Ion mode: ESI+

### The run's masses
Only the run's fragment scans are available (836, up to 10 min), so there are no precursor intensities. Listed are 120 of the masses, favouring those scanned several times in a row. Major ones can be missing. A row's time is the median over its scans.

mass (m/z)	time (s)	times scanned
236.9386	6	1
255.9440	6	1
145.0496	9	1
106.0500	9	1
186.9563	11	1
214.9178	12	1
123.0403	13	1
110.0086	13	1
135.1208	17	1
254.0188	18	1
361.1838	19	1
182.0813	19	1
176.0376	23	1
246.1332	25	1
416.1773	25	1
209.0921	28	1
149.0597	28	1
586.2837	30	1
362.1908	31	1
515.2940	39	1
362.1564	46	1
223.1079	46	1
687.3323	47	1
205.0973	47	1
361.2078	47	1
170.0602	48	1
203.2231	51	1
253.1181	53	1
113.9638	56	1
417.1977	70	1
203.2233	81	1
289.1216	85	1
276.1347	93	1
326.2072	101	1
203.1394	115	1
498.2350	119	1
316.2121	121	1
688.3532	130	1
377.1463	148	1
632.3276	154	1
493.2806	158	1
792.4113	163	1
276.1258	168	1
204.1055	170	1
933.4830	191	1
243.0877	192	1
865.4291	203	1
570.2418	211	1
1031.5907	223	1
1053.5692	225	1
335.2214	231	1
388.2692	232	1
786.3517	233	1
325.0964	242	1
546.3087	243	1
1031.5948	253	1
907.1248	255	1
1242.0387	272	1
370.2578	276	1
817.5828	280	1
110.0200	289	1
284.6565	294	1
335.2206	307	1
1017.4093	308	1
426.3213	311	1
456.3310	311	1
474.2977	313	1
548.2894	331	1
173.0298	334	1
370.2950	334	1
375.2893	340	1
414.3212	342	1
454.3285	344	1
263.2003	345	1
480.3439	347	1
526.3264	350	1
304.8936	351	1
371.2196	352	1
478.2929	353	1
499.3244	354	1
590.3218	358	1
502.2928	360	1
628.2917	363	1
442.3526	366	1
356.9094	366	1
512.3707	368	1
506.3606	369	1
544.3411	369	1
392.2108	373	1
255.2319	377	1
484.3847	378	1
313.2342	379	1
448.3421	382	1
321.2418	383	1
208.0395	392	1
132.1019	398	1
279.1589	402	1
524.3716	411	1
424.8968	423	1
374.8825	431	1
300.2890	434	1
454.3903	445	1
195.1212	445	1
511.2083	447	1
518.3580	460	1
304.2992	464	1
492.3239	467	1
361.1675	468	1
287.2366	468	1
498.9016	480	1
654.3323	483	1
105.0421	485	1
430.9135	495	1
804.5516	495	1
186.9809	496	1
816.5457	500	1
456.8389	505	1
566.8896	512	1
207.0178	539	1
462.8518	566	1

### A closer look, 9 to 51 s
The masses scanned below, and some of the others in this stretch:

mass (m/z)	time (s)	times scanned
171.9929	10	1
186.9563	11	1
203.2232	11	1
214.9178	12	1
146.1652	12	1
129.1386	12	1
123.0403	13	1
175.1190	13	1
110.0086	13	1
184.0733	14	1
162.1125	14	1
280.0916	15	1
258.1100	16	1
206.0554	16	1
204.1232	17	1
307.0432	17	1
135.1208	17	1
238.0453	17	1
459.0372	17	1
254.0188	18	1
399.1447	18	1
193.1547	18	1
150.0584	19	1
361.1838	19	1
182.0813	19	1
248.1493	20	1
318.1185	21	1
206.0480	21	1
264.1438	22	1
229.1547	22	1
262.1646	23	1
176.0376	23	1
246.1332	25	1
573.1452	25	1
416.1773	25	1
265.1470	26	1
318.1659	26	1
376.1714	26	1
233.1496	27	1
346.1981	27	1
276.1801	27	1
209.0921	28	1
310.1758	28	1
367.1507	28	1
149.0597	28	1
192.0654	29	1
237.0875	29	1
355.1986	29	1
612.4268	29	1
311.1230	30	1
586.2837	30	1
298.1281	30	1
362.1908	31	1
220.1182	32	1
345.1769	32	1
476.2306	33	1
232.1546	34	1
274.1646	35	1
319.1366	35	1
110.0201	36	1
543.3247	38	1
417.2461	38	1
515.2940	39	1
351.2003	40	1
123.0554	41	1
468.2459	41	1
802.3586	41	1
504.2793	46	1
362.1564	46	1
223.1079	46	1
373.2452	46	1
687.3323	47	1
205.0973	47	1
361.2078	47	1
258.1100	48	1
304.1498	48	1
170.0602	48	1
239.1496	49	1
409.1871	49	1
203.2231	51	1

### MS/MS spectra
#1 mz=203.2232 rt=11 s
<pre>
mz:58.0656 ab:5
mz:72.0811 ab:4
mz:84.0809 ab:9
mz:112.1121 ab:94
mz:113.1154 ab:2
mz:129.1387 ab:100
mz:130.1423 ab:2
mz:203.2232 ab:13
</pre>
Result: [M+H]+ of Spermine (C10H26N4); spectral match. NCCCNCCCCNCCCN Isomers are not excluded.
Peaks: 58.0656 C3H8N+; 72.0811 C4H10N+; 84.0809 C5H10N+; 129.1387 C7H17N2+ from *CCCCNCCCN; 203.2232 C10H27N4+ (precursor)

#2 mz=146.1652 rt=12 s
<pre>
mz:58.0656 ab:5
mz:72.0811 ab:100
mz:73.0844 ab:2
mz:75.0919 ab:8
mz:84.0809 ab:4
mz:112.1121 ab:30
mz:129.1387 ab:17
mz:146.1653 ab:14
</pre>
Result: C7H19N3, seen as [M+H]+. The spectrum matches spermidine, NCCCCNCCCN (MSI level 2). A positional isomer or stereoisomer could give the same spectrum.
Peaks: 58.0656 C3H8N+ (loss of C4H12N2); 72.0811 C4H10N+ from *CCCCN; 75.0919 C3H11N2+ (loss of C4H9N); 129.1387 C7H17N2+ (loss of NH3); 146.1653 C7H20N3+ (precursor)

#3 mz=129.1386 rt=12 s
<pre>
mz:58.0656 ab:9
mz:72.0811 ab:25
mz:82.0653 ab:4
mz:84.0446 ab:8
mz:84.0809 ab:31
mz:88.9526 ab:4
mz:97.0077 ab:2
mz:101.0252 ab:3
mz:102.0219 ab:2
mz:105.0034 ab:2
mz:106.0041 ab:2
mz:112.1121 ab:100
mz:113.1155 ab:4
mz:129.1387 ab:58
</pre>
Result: Comes out with scan 2, and the two masses fit one molecule, C7H19N3, as [M+H]+ there and [M+H-NH3]+ here. The ion is then C7H17N2+.
Peaks: 58.0656 C3H8N+ (loss of C4H9N); 72.0811 C4H10N+ (loss of C3H7N); 84.0809 C5H10N+ (loss of C2H7N); 112.1121 C7H14N+ (loss of NH3); 129.1387 C7H17N2+ (precursor)

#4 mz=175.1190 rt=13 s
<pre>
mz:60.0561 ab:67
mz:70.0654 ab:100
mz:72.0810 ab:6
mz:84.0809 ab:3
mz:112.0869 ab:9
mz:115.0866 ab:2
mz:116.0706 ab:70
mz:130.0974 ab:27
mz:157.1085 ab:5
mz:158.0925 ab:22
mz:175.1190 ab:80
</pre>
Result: Level 2: Arginine | C6H14N4O2 | [M+H]+ | N=C(N)NCCCC(N)C(=O)O A positional isomer or stereoisomer could give the same spectrum. Compound class: Organic acids and derivatives / Carboxylic acids and derivatives.
Peaks: 70.0654 C4H8N+; 72.0810 C4H10N+; 112.0869 C5H10N3+ (loss of CH5NO2); 115.0866 C5H11N2O+ (loss of CH4N2O); 116.0706 C5H10NO2+ from *CCCC(N)C(=O)O; 130.0974 C5H12N3O+ (loss of CH3NO); 157.1085 C6H13N4O+ (loss of H2O); 158.0925 C6H12N3O2+ (loss of NH3); 175.1190 C6H15N4O2+ (precursor)

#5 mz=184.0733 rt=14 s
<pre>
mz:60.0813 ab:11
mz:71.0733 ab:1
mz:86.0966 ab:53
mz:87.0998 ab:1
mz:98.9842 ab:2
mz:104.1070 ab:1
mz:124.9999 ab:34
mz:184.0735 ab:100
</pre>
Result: Putatively Phosphocholine (C5H15NO4P, [M]+): C[N+](C)(C)CCOP(=O)(O)O No standard was run, so an isomer is possible.
Peaks: 60.0813 C3H10N+ protonated trimethylamine; 86.0966 C5H12N+ (loss of H3PO4); 98.9842 H4O4P+ (loss of C5H11N); 104.1070 C5H14NO+ choline; 124.9999 C2H6O4P+ (loss of C3H9N); 184.0735 C5H15NO4P+ (precursor)

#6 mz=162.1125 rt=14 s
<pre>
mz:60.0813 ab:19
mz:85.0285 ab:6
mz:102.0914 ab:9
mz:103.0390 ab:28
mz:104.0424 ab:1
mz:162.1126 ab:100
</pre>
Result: Ion formula C7H16NO3+; adduct and structure open. (p = 1.00).
Peaks: 60.0813 C3H10N+; 85.0285 C4H5O2+; 102.0914 C5H12NO+ (loss of C2H4O2); 103.0390 C4H7O3+ (loss of C3H9N); 162.1126 C7H16NO3+ (precursor)

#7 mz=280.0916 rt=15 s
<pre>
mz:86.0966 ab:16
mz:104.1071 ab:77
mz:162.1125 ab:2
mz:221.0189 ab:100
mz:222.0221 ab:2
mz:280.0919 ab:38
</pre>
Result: C8H20NO6P, seen as [M+Na]+; assigned to Glycero-3-phosphocholine, C[N+](C)(C)CCOP(=O)([O-])OCC(O)CO. (p = 0.98). Likely class: Glycerophospholipids.
Peaks: 86.0966 C5H12N+; 104.1071 C5H14NO+ choline; 221.0189 C5H11NaO6P+ from *CCOP(=O)([O-])OCC(O)CO; 280.0919 C8H20NNaO6P+ (precursor)
Ranked candidates for C8H20NO6P [M+Na]+: Glycero-3-phosphocholine, C[N+](C)(C)CCOP(=O)([O-])OCC(O)CO: 98%; other: 2%

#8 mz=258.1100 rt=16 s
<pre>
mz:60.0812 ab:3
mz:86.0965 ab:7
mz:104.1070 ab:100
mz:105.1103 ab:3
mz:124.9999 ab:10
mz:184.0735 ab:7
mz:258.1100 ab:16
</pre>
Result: Comes out with scan 7, and together they fit one molecule, C8H20NO6P, as [M+Na]+ there and [M+H]+ here. From this scan alone: [M]+ of Glycero-3-phosphocholine (C8H21NO6P); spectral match. C[N+](C)(C)CCOP(=O)(O)OCC(O)CO.
Peaks: 60.0812 C3H10N+; 86.0965 C5H12N+; 104.1070 C5H14NO+; 124.9999 C2H6O4P+; 184.0735 C5H15NO4P+ (loss of C3H6O2); 258.1100 C8H21NO6P+ (precursor)

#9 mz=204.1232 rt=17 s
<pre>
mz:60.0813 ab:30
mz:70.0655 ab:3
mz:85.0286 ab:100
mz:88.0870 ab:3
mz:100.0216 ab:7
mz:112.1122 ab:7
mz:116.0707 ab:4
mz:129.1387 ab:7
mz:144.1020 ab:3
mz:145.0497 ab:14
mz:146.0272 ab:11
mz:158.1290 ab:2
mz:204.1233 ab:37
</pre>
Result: Ion formula C9H18NO4+; adduct and structure open. (p = 1.00). Likely class: Carboxylic acids and derivatives.
Peaks: 60.0813 C3H10N+; 85.0286 C4H5O2+; 112.1122 C7H14N+ (loss of C2H4O4); 116.0707 C5H10NO2+ (loss of C4H8O2); 145.0497 C6H9O4+ (loss of C3H9N); 204.1233 C9H18NO4+ (precursor)

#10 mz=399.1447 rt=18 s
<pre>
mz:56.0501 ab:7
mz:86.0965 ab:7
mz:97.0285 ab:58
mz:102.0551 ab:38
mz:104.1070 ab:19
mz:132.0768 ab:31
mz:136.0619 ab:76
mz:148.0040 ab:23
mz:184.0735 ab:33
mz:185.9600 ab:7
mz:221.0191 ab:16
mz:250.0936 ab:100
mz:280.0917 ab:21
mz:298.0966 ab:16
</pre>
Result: Formula C15H22N6O5S, ion [M+H]+. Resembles S-adenosyl-L-methionine (c1(N)ncnc2c1ncn2C1OC(C[S+](C)CCC(N)C(=O)[O-])C(O)C1O) but not peak for peak; possibly an isomer.
Peaks: 56.0501 C3H6N+; 97.0285 C5H5O2+; 102.0551 C4H8NO2+; 136.0619 C5H6N5+; 250.0936 C10H12N5O3+; 298.0966 C11H16N5O3S+

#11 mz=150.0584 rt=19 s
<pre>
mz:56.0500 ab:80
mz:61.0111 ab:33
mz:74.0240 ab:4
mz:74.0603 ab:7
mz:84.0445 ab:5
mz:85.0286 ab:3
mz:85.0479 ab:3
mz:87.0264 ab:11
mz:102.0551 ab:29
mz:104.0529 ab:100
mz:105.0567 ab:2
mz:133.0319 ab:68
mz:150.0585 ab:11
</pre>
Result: Level 2: Methionine | C5H11NO2S | [M+H]+ | CSCCC(N)C(=O)O. Compound class: Organic acids and derivatives / Carboxylic acids and derivatives.
Peaks: 56.0500 C3H6N+ (loss of C2H6O2S); 61.0111 C2H5S+ (loss of C3H7NO2); 74.0240 C2H4NO2+ (loss of C3H8S); 74.0603 C3H8NO+ (loss of C2H4OS); 84.0445 C4H6NO+; 85.0286 C4H5O2+; 87.0264 C4H7S+ (loss of CH5NO2); 102.0551 C4H8NO2+ (loss of CH4S); 104.0529 C4H10NS+ (loss of CH2O2); 133.0319 C5H9O2S+ (loss of NH3); 150.0585 C5H12NO2S+ (precursor)

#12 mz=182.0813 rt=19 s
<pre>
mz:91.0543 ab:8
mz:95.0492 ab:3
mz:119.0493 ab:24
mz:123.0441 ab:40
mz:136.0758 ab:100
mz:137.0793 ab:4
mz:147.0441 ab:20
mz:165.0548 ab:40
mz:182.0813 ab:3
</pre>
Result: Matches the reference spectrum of Tyrosine. Formula C9H11NO3, ion [M+H]+, structure c1cc(O)ccc1CC(N)C(=O)O. A positional isomer or stereoisomer could give the same spectrum.
Peaks: 91.0543 C7H7+ (loss of C2H5NO3); 95.0492 C6H7O+ (loss of C3H5NO2); 119.0493 C8H7O+ (loss of CH5NO2); 123.0441 C7H7O2+ (loss of C2H5NO); 136.0758 C8H10NO+ (loss of CH2O2); 147.0441 C9H7O2+ (loss of H2O + NH3); 165.0548 C9H9O3+ (loss of NH3); 182.0813 C9H12NO3+ (precursor)

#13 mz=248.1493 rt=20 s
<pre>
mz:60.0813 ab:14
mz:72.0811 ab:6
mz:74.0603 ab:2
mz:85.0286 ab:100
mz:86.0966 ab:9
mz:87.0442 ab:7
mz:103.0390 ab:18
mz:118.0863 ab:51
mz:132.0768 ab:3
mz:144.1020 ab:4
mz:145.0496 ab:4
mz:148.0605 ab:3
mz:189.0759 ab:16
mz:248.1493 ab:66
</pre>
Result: Lipid: CAR 4:0;O (C11H21NO5, [M+H]+). The places of the oxygens and of any double bond are not determined.
Peaks: 60.0813 C3H10N+; 72.0811 C4H10N+; 85.0286 C4H5O2+; 86.0966 C5H12N+; 87.0442 C4H7O2+; 103.0390 C4H7O3+; 118.0863 C5H12NO2+; 144.1020 C7H14NO2+; 145.0496 C6H9O4+; 189.0759 C8H13O5+ (loss of C3H9N); 248.1493 C11H22NO5+ (precursor)

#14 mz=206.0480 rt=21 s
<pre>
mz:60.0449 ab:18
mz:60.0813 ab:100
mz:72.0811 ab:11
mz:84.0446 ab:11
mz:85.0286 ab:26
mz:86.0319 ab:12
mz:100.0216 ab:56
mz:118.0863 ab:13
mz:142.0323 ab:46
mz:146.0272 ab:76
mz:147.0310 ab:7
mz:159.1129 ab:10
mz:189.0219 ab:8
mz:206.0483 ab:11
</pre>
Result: Likely formula C7H11NO4S ([M+H]+, ion C7H12NO4S+). (p = 0.89). Likely class: Carboxylic acids and derivatives.
Peaks: 60.0449 C2H6NO+; 60.0813 C3H10N+; 72.0811 C4H10N+; 84.0446 C4H6NO+; 85.0286 C4H5O2+; 100.0216 C4H6NS+; 118.0863 C5H12NO2+ (loss of C2O2S); 142.0323 C6H8NOS+ (loss of CH2O2 + H2O); 146.0272 C5H8NO2S+ (loss of C2H4O2); 189.0219 C7H9O4S+ (loss of NH3); 206.0483 C7H12NO4S+ (precursor)
Ranked candidates for C7H11NO4S [M+H]+: O=C(O)CCC1NC(C(=O)O)CS1 (in silico): 8%; O=C(O)CC1CNC(C(=O)O)CS1 (in silico): 4%; NC(CSC1COC(=O)C1)C(=O)O (in silico): 3%; other: 85%

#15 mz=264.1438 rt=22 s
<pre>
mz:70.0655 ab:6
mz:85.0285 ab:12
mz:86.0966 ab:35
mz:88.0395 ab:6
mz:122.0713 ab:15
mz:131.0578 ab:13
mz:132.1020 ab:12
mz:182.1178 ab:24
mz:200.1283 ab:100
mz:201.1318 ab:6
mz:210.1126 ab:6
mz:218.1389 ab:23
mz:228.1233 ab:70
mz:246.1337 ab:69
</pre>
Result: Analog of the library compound (CC(C)CC(NC(C=O)C(O)C(O)C(O)CO)C(=O)O); mass difference -30.0106, -CH2O. Formula C11H21NO6, [M+H]+. The formula is firmer than the structure.
Peaks: 85.0285 C4H5O2+; 86.0966 C5H12N+; 88.0395 C3H6NO2+; 132.1020 C6H14NO2+; 182.1178 C10H16NO2+; 200.1283 C10H18NO3+ (loss of CH2O2 + H2O); 210.1126 C11H16NO3+ (loss of 3 H2O); 218.1389 C10H20NO4+ (loss of CH2O2); 228.1233 C11H18NO4+ (loss of 2 H2O); 246.1337 C11H20NO5+ (loss of H2O)

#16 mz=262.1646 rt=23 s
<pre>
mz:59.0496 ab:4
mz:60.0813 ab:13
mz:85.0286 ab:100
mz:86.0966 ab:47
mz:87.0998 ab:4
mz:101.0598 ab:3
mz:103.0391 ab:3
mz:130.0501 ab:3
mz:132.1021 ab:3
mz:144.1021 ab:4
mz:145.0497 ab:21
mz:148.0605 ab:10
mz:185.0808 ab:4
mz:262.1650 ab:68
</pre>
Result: [M+H]+ of CAR 5:0;O, C12H23NO5 (rule-based lipid annotation). The places of the oxygens and of any double bond are not determined.
Peaks: 60.0813 C3H10N+; 85.0286 C4H5O2+; 86.0966 C5H12N+; 144.1021 C7H14NO2+; 145.0497 C6H9O4+; 148.0605 C5H10NO4+; 185.0808 C9H13O4+; 262.1650 C12H24NO5+ (precursor)

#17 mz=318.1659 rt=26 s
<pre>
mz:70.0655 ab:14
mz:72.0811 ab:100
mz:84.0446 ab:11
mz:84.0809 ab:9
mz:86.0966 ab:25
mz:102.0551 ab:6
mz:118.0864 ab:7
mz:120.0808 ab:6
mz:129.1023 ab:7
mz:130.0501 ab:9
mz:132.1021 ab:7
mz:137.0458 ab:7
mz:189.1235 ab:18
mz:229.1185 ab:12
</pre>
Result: Likely formula C13H23N3O6 ([M+H]+, ion C13H24N3O6+). (p = 0.99).
Peaks: 70.0655 C4H8N+; 72.0811 C4H10N+; 84.0446 C4H6NO+; 84.0809 C5H10N+; 86.0966 C5H12N+; 102.0551 C4H8NO2+; 118.0864 C5H12NO2+; 120.0808 C8H10N+; 129.1023 C6H13N2O+; 130.0501 C5H8NO3+; 132.1021 C6H14NO2+; 189.1235 C8H17N2O3+; 229.1185 C10H17N2O4+ (loss of C3H7NO2)
Ranked candidates for C13H23N3O6 [M+H]+: Glu-Ala-Val, CC(NC(=O)C(N)CCC(=O)O)C(=O)NC(C(=O)O)C(C)C: 8%; Val-Ala-Glu, CC(NC(=O)C(N)C(C)C)C(=O)NC(CCC(=O)O)C(=O)O: 5%; other: 87%

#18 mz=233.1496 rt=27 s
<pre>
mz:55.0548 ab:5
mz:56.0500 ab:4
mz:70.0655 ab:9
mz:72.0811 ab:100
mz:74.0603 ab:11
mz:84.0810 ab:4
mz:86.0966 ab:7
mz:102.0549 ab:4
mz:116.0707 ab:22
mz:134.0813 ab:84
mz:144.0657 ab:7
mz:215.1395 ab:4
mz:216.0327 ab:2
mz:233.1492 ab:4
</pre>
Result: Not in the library, but it fragments like Val-Glu (CC(C)C(N)C(=O)NC(CCC(=O)O)C(=O)O) offset by -13.9793 = +H2 -O. Likely C10H20N2O4, observed as [M+H]+. Suggests a carbonyl reduced to CH2. The scaffold is a hypothesis.
Peaks: 55.0548 C4H7+; 70.0655 C4H8N+; 72.0811 C4H10N+; 102.0549 C4H8NO2+; 116.0707 C5H10NO2+; 134.0813 C5H12NO3+ (loss of C5H9NO); 233.1492 C10H21N2O4+ (precursor)

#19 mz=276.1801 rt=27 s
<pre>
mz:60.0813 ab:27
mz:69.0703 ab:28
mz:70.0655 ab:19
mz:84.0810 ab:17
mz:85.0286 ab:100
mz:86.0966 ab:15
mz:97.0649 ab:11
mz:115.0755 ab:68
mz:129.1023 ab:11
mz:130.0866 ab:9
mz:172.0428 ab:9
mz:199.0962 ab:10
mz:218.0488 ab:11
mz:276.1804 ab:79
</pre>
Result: [M+H]+ of CAR 6:0;O, C13H25NO5 (rule-based lipid annotation). The places of the oxygens and of any double bond are not determined.
Peaks: 60.0813 C3H10N+; 69.0703 C5H9+; 70.0655 C4H8N+; 84.0810 C5H10N+; 85.0286 C4H5O2+; 86.0966 C5H12N+; 97.0649 C6H9O+; 115.0755 C6H11O2+; 130.0866 C6H12NO2+; 199.0962 C10H15O4+; 276.1804 C13H26NO5+ (precursor)

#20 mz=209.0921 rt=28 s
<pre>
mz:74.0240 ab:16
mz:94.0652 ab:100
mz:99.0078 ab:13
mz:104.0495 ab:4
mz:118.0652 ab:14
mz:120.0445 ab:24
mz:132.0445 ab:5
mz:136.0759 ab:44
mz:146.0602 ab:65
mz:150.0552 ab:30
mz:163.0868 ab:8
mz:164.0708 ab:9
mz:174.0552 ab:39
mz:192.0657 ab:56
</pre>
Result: Putatively Kynurenine (C10H12N2O3, [M+H]+): Nc1ccccc1C(=O)CC(N)C(=O)O Stereochemistry is not determined.
Peaks: 74.0240 C2H4NO2+; 94.0652 C6H8N+ from *c1ccccc1N; 99.0078 C4H3O3+; 104.0495 C7H6N+; 118.0652 C8H8N+ (loss of C2H5NO3); 120.0445 C7H6NO+ from *C(=O)c1ccccc1N; 132.0445 C8H6NO+ (loss of C2H7NO2); 136.0759 C8H10NO+ from *CC(=O)c1ccccc1N; 146.0602 C9H8NO+ (loss of CH5NO2); 150.0552 C8H8NO2+ (loss of C2H5NO); 163.0868 C9H11N2O+ (loss of CH2O2); 164.0708 C9H10NO2+ (loss of CH3NO); 174.0552 C10H8NO2+ (loss of H2O + NH3); 192.0657 C10H10NO3+ (loss of NH3)

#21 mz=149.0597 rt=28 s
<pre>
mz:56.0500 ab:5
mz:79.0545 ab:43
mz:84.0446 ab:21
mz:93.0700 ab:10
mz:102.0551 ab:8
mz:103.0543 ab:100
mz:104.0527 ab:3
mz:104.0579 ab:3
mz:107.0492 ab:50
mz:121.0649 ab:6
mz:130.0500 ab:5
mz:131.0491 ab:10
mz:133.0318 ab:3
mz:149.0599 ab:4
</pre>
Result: Likely formula C9H8O2 ([M+H]+, ion C9H9O2+). (p = 0.99).
Peaks: 79.0545 C6H7+ (loss of C3H2O2); 93.0700 C7H9+ (loss of C2O2); 103.0543 C8H7+ (loss of CH2O2); 107.0492 C7H7O+ (loss of C2H2O); 121.0649 C8H9O+ (loss of CO); 131.0491 C9H7O+ (loss of H2O); 149.0599 C9H9O2+ (precursor)

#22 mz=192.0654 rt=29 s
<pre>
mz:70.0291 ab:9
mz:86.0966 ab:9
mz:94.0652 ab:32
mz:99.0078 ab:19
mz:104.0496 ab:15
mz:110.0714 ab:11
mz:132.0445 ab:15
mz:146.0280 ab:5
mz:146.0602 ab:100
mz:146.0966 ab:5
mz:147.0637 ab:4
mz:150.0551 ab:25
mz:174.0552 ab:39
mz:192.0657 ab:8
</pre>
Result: Appears at about the same time as scan 20, and together they fit one molecule, C10H12N2O3, as [M+H]+ there and [M+H-NH3]+ here. So this ion is probably C10H10NO3+.
Peaks: 70.0291 C3H4NO+; 94.0652 C6H8N+ (loss of C4H2O3); 99.0078 C4H3O3+ (loss of C6H7N); 104.0496 C7H6N+ (loss of C3H4O3); 132.0445 C8H6NO+ (loss of C2H4O2); 146.0602 C9H8NO+ (loss of CH2O2); 150.0551 C8H8NO2+ (loss of C2H2O); 174.0552 C10H8NO2+ (loss of H2O); 192.0657 C10H10NO3+ (precursor)

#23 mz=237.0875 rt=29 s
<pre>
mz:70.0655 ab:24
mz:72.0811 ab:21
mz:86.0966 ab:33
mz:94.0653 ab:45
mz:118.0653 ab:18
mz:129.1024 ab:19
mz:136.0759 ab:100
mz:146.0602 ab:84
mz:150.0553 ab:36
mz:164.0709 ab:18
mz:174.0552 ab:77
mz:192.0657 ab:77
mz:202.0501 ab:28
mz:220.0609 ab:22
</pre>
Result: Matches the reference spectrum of Formylkynurenine. Formula C11H12N2O4, ion [M+H]+, structure NC(CC(=O)c1ccccc1NC=O)C(=O)O.
Peaks: 70.0655 C4H8N+; 94.0653 C6H8N+; 118.0653 C8H8N+; 136.0759 C8H10NO+; 146.0602 C9H8NO+ (loss of C2H5NO3); 150.0553 C8H8NO2+ from *C(=O)c1ccccc1NC=O; 164.0709 C9H10NO2+ from *CC(=O)c1ccccc1NC=O; 174.0552 C10H8NO2+ (loss of CH5NO2); 192.0657 C10H10NO3+ (loss of CH3NO); 202.0501 C11H8NO3+ (loss of H2O + NH3); 220.0609 C11H10NO4+ (loss of NH3)

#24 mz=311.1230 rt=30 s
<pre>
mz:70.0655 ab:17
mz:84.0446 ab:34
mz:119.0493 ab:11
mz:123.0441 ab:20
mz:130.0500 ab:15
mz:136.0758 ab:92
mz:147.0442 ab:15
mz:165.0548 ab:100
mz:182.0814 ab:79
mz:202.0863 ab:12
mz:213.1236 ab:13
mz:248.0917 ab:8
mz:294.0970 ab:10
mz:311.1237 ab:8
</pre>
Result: Glutamyltyrosine, C14H18N2O6, [M+H]+, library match (level 2). SMILES NC(CCC(O)=NC(Cc1ccc(O)cc1)C(=O)O)C(=O)O.
Peaks: 84.0446 C4H6NO+; 119.0493 C8H7O+; 123.0441 C7H7O2+; 130.0500 C5H8NO3+; 136.0758 C8H10NO+ tyrosine immonium; 147.0442 C9H7O2+; 165.0548 C9H9O3+ from *C(Cc1ccc(O)cc1)C(=O)O; 182.0814 C9H12NO3+; 202.0863 C12H12NO2+; 248.0917 C13H14NO4+ (loss of CH5NO2); 294.0970 C14H16NO6+ (loss of NH3); 311.1237 C14H19N2O6+ (precursor)

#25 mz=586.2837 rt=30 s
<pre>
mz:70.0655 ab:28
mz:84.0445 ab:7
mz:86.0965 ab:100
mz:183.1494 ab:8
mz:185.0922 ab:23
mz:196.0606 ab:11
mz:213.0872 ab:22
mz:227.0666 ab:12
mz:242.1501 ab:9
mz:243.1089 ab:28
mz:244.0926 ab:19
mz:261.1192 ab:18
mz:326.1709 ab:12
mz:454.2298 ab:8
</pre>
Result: Likely formula C24H39N7O10 ([M+H]+, ion C24H40N7O10+). (p = 0.99). Likely class: Polypeptides.
Peaks: 70.0655 C4H8N+; 84.0445 C4H6NO+; 86.0965 C5H12N+; 183.1494 C10H19N2O+; 185.0922 C8H13N2O3+; 196.0606 C9H10NO4+; 213.0872 C9H13N2O4+; 227.0666 C9H11N2O5+; 242.1501 C11H20N3O3+; 244.0926 C9H14N3O5+; 261.1192 C9H17N4O5+; 326.1709 C15H24N3O5+; 454.2298 C20H32N5O7+
Ranked candidates for C24H39N7O10 [M+H]+: CCC(C)C(NC(=O)C1CCCN1C(=O)C(N)CC(=O)O)C(=O)NC(CCC(N)=O)C(=O)NC(CC(N)=O)C(=O)O (in silico): 17%; other: 83%

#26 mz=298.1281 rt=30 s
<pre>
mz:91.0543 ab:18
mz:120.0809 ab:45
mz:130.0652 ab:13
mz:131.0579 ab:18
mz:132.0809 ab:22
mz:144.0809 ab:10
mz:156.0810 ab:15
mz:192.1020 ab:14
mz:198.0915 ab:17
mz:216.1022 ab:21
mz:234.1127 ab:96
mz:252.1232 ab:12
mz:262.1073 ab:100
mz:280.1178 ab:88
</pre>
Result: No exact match. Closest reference: a known compound, O=CC(NC(Cc1ccccc1)C(=O)O)C(O)C(O)C(O)CO ([M+H]+ 328.1391), shifted by -30.0106 (-CH2O). That gives C14H19NO6 ([M+H]+). The scaffold is a hypothesis.
Peaks: 91.0543 C7H7+; 120.0809 C8H10N+; 130.0652 C9H8N+; 132.0809 C9H10N+; 144.0809 C10H10N+; 156.0810 C11H10N+; 192.1020 C11H14NO2+; 198.0915 C13H12NO+; 216.1022 C13H14NO2+; 234.1127 C13H16NO3+ (loss of CH2O2 + H2O); 252.1232 C13H18NO4+ (loss of CH2O2); 262.1073 C14H16NO4+ (loss of 2 H2O); 280.1178 C14H18NO5+ (loss of H2O)

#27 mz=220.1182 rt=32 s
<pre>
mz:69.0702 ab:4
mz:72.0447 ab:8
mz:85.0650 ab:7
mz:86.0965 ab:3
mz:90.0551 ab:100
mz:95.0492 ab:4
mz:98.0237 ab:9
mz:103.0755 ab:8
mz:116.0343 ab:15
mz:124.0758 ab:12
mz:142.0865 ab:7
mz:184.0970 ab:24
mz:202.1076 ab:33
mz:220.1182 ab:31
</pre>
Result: Putatively pantothenic acid (C9H17NO5, [M+H]+): CC(C)(CO)C(O)C(=O)NCCC(=O)O.
Peaks: 69.0702 C5H9+; 72.0447 C3H6NO+; 85.0650 C5H9O+; 86.0965 C5H12N+; 90.0551 C3H8NO2+; 95.0492 C6H7O+; 98.0237 C4H4NO2+; 103.0755 C5H11O2+ from *C(O)C(C)(C)CO; 116.0343 C4H6NO3+ from *C(=O)NCCC(=O)O; 124.0758 C7H10NO+; 142.0865 C7H12NO2+ (loss of C2H6O3); 184.0970 C9H14NO3+ (loss of 2 H2O); 202.1076 C9H16NO4+ (loss of H2O); 220.1182 C9H18NO5+ (precursor)

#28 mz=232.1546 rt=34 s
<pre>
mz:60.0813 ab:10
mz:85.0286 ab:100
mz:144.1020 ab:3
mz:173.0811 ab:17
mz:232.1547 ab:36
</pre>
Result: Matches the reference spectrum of CAR 4:0: C11H22NO4, ion [M]+. Compound class: acylcarnitine.
Peaks: 60.0813 C3H10N+; 85.0286 C4H5O2+; 144.1020 C7H14NO2+ (loss of C4H8O2); 173.0811 C8H13O4+ (loss of C3H9N); 232.1547 C11H22NO4+ (precursor)

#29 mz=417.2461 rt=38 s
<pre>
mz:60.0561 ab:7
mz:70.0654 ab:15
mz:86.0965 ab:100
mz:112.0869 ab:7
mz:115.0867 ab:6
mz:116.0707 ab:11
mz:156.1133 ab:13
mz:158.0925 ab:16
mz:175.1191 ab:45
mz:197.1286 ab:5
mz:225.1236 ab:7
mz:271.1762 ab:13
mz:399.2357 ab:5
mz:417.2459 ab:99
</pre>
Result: Likely formula C17H32N6O6 ([M+H]+, ion C17H33N6O6+). (p = 0.99). Likely class: Polypeptides.
Peaks: 70.0654 C4H8N+; 86.0965 C5H12N+; 112.0869 C5H10N3+; 115.0867 C5H11N2O+; 116.0707 C5H10NO2+; 156.1133 C7H14N3O+; 158.0925 C6H12N3O2+; 175.1191 C6H15N4O2+; 197.1286 C10H17N2O2+; 225.1236 C11H17N2O3+; 271.1762 C12H23N4O3+; 399.2357 C17H31N6O5+ (loss of H2O); 417.2459 C17H33N6O6+ (precursor)

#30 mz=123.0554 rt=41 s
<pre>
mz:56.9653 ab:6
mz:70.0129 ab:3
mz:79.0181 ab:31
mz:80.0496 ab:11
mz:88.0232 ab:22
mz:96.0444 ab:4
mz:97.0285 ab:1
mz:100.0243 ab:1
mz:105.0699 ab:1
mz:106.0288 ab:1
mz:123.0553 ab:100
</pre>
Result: Likely formula C6H6N2O ([M+H]+, ion C6H7N2O+). (p = 0.97). Likely class: Pyridines and derivatives.
Peaks: 79.0181 C5H3O+ (loss of CH4N2); 80.0496 C5H6N+ (loss of HNCO); 96.0444 C5H6NO+ (loss of HCN); 123.0553 C6H7N2O+ (precursor)
Ranked candidates for C6H6N2O [M+H]+: Nicotinamide, NC(=O)c1cccnc1: 42%; other: 58%

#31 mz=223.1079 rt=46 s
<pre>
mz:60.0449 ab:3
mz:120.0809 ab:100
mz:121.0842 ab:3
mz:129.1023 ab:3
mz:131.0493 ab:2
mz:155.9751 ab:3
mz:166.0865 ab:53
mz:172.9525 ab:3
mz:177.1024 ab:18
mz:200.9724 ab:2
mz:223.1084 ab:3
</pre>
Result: Neutral formula C11H14N2O3 ([M+H]+); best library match Glycyl-L-phenylalanine, SMILES N(C(=O)CN)C(Cc1ccccc1)C(=O)O. Class: Organic acids and derivatives / Carboxylic acids and derivatives.
Peaks: 120.0809 C8H10N+ phenylalanine immonium; 131.0493 C9H7O+ (loss of C2H8N2O2); 166.0865 C9H12NO2+ from *NC(Cc1ccccc1)C(=O)O; 177.1024 C10H13N2O+ (loss of CH2O2); 223.1084 C11H15N2O3+ (precursor)

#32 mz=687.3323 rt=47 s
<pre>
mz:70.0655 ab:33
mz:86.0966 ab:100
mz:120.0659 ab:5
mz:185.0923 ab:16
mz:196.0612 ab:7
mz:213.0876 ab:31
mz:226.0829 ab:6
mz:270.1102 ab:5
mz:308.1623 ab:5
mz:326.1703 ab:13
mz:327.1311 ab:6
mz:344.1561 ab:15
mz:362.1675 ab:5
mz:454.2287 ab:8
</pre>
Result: Likely formula C28H46N8O12 ([M+H]+, ion C28H47N8O12+). (p = 0.94). Likely class: Polypeptides.
Peaks: 70.0655 C4H8N+; 86.0966 C5H12N+; 120.0659 C4H10NO3+; 185.0923 C8H13N2O3+; 270.1102 C12H12N7O+; 326.1703 C15H24N3O5+
Ranked candidates for C28H46N8O12 [M+H]+: CCC(C)C(NC(=O)C1CCCN1C(=O)C(N)CC(=O)O)C(=O)NC(CCC(N)=O)C(=O)NC(CC(N)=O)C(=O)NC(C(=O)O)C(C)O (in silico): 16%; other: 84%

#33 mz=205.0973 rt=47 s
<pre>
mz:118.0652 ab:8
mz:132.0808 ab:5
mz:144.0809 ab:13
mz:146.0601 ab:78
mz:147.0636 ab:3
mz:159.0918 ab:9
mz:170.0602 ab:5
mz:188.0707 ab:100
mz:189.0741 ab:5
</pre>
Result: [M+H]+, C11H12N2O2, NC(Cc1c[nH]c2ccccc12)C(=O)O, Tryptophan [level 2] Ambiguous: O=C(O)CNCc1c[nH]c2ccccc12 fits too.
Peaks: 118.0652 C8H8N+ (loss of C3H5NO2); 132.0808 C9H10N+ (loss of C2H3NO2); 144.0809 C10H10N+ (loss of CH3NO2); 146.0601 C9H8NO+ (loss of C2H5NO); 159.0918 C10H11N2+ (loss of CH2O2); 170.0602 C11H8NO+ (loss of H2O + NH3); 188.0707 C11H10NO2+ (loss of NH3)

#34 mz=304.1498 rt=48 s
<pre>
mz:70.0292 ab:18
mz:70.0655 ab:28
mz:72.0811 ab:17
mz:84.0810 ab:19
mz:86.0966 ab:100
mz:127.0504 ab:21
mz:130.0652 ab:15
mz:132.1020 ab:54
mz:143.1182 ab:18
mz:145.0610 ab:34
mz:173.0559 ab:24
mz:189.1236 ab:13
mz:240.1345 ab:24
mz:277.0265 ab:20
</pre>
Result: Likely formula C12H21N3O6 ([M+H]+, ion C12H22N3O6+). (p = 0.86).
Peaks: 70.0292 C3H4NO+; 70.0655 C4H8N+; 72.0811 C4H10N+; 84.0810 C5H10N+; 86.0966 C5H12N+; 127.0504 C5H7N2O2+; 130.0652 C9H8N+; 132.1020 C6H14NO2+; 143.1182 C7H15N2O+; 145.0610 C5H9N2O3+; 173.0559 C6H9N2O4+; 189.1236 C8H17N2O3+; 240.1345 C11H18N3O3+ (loss of CH2O2 + H2O)

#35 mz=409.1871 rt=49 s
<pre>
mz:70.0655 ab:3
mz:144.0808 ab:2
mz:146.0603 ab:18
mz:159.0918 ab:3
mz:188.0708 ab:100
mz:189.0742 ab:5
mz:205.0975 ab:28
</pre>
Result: Comes out with scan 33, and together they fit one molecule, C11H12N2O2, as [M+H]+ there and [2M+H]+ here. So this ion is probably C22H25N4O4+.
Peaks: 146.0603 C9H8NO+; 188.0708 C11H10NO2+; 205.0975 C11H13N2O2+

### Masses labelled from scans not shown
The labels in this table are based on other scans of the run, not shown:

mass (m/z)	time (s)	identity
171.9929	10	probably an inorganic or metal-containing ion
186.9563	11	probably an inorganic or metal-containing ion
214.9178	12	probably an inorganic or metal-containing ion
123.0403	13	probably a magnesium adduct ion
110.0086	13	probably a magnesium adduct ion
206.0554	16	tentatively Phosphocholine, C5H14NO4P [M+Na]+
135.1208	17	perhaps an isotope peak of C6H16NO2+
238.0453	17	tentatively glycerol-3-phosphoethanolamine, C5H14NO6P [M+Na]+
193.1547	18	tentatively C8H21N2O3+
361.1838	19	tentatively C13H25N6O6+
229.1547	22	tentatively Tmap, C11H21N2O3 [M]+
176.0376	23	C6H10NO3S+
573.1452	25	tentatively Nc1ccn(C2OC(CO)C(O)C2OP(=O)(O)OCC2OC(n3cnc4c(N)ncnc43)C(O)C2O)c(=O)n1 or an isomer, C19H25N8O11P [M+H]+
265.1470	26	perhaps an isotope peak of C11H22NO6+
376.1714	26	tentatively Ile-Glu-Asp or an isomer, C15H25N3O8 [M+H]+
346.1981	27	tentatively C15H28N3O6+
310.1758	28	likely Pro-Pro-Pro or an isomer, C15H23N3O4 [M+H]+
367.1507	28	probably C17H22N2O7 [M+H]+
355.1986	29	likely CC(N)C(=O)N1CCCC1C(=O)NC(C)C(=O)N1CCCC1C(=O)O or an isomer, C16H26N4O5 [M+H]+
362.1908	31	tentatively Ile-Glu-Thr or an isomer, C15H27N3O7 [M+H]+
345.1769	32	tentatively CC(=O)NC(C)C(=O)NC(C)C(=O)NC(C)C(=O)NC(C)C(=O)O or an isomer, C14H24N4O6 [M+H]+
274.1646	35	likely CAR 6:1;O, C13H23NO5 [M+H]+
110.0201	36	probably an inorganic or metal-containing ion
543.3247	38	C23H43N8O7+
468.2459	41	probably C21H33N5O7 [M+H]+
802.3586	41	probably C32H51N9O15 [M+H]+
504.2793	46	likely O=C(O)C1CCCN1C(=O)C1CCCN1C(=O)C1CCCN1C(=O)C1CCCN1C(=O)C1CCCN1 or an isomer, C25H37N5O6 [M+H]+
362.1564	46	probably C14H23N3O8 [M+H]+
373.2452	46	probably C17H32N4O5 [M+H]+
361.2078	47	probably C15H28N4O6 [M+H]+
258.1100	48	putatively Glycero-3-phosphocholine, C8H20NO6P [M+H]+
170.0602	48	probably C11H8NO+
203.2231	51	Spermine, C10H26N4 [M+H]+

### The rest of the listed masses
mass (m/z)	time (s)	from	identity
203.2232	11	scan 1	putatively Spermine, C10H26N4 [M+H]+
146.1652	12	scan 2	putatively spermidine, C7H19N3 [M+H]+
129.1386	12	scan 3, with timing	probably [M+H-NH3]+ of the molecule that gives 146.1652 (putatively spermidine)
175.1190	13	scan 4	putatively Arginine, C6H14N4O2 [M+H]+
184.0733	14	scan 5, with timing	putatively Phosphocholine, C5H15NO4P [M]+, though it may just be [M+H]+ of the molecule that gives 206.0554 (tentatively Phosphocholine)
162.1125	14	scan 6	C7H16NO3+
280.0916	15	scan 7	Glycero-3-phosphocholine, C8H20NO6P [M+Na]+
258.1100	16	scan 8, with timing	putatively Glycero-3-phosphocholine, C8H21NO6P [M]+, though it may just be [M+H]+ of the molecule that gives 280.0916 (Glycero-3-phosphocholine)
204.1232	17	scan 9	C9H18NO4+
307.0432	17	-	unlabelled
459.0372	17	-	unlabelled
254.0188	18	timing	probably [M+K]+ of the molecule that gives 238.0453 (tentatively glycerol-3-phosphoethanolamine)
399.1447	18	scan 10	tentatively S-adenosyl-L-methionine or an isomer, C15H22N6O5S [M+H]+
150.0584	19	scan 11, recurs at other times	putatively Methionine, C5H11NO2S [M+H]+ (perhaps background, or a peak's tail)
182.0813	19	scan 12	putatively Tyrosine, C9H11NO3 [M+H]+
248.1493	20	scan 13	CAR 4:0;O, C11H21NO5 [M+H]+
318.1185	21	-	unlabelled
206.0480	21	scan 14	probably C7H11NO4S [M+H]+
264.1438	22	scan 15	probably C11H21NO6 [M+H]+
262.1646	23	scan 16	CAR 5:0;O, C12H23NO5 [M+H]+
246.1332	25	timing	probably [M+H-H2O]+ of the molecule that gives 264.1438 (C11H21NO6)
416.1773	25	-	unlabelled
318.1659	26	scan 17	probably C13H23N3O6 [M+H]+
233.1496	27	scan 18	probably C10H20N2O4 [M+H]+
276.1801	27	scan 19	CAR 6:0;O, C13H25NO5 [M+H]+
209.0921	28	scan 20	putatively Kynurenine, C10H12N2O3 [M+H]+
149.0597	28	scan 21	probably C9H8O2 [M+H]+
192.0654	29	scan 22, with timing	probably [M+H-NH3]+ of the molecule that gives 209.0921 (putatively Kynurenine)
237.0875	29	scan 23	putatively Formylkynurenine, C11H12N2O4 [M+H]+
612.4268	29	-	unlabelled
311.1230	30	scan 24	putatively Glutamyltyrosine, C14H18N2O6 [M+H]+
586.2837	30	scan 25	probably C24H39N7O10 [M+H]+
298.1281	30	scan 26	probably C14H19NO6 [M+H]+
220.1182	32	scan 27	putatively pantothenic acid, C9H17NO5 [M+H]+
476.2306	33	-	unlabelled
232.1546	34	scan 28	putatively CAR 4:0, C11H22NO4 [M]+
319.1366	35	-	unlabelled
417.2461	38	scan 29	probably C17H32N6O6 [M+H]+
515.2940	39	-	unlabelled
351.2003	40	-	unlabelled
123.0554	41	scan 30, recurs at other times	probably C6H6N2O [M+H]+ (perhaps background, or a peak's tail)
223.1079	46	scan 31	putatively Glycyl-L-phenylalanine, C11H14N2O3 [M+H]+
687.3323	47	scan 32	probably C28H46N8O12 [M+H]+
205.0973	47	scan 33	putatively Tryptophan or an isomer, C11H12N2O2 [M+H]+
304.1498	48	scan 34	probably C12H21N3O6 [M+H]+
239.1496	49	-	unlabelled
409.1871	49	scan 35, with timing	probably [2M+H]+ of the molecule that gives 205.0973 (putatively Tryptophan or an isomer)

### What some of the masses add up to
- At 12 s, 2 masses probably come from one molecule, putatively spermidine (C7H19N3): 146.1652 [M+H]+ and 129.1386 [M+H-NH3]+.
- At 17 s, 2 masses probably come from one molecule, tentatively glycerol-3-phosphoethanolamine (C5H14NO6P): 238.0453 [M+Na]+ and 254.0188 [M+K]+.
- At 22 s, 2 masses probably come from one molecule, C11H21NO6: 264.1438 [M+H]+ and 246.1332 [M+H-H2O]+.
- At 28 s, 2 masses probably come from one molecule, putatively Kynurenine (C10H12N2O3): 209.0921 [M+H]+ and 192.0654 [M+H-NH3]+.
- At 47 s, 2 masses probably come from one molecule, putatively Tryptophan or an isomer (C11H12N2O2): 205.0973 [M+H]+ and 409.1871 [2M+H]+.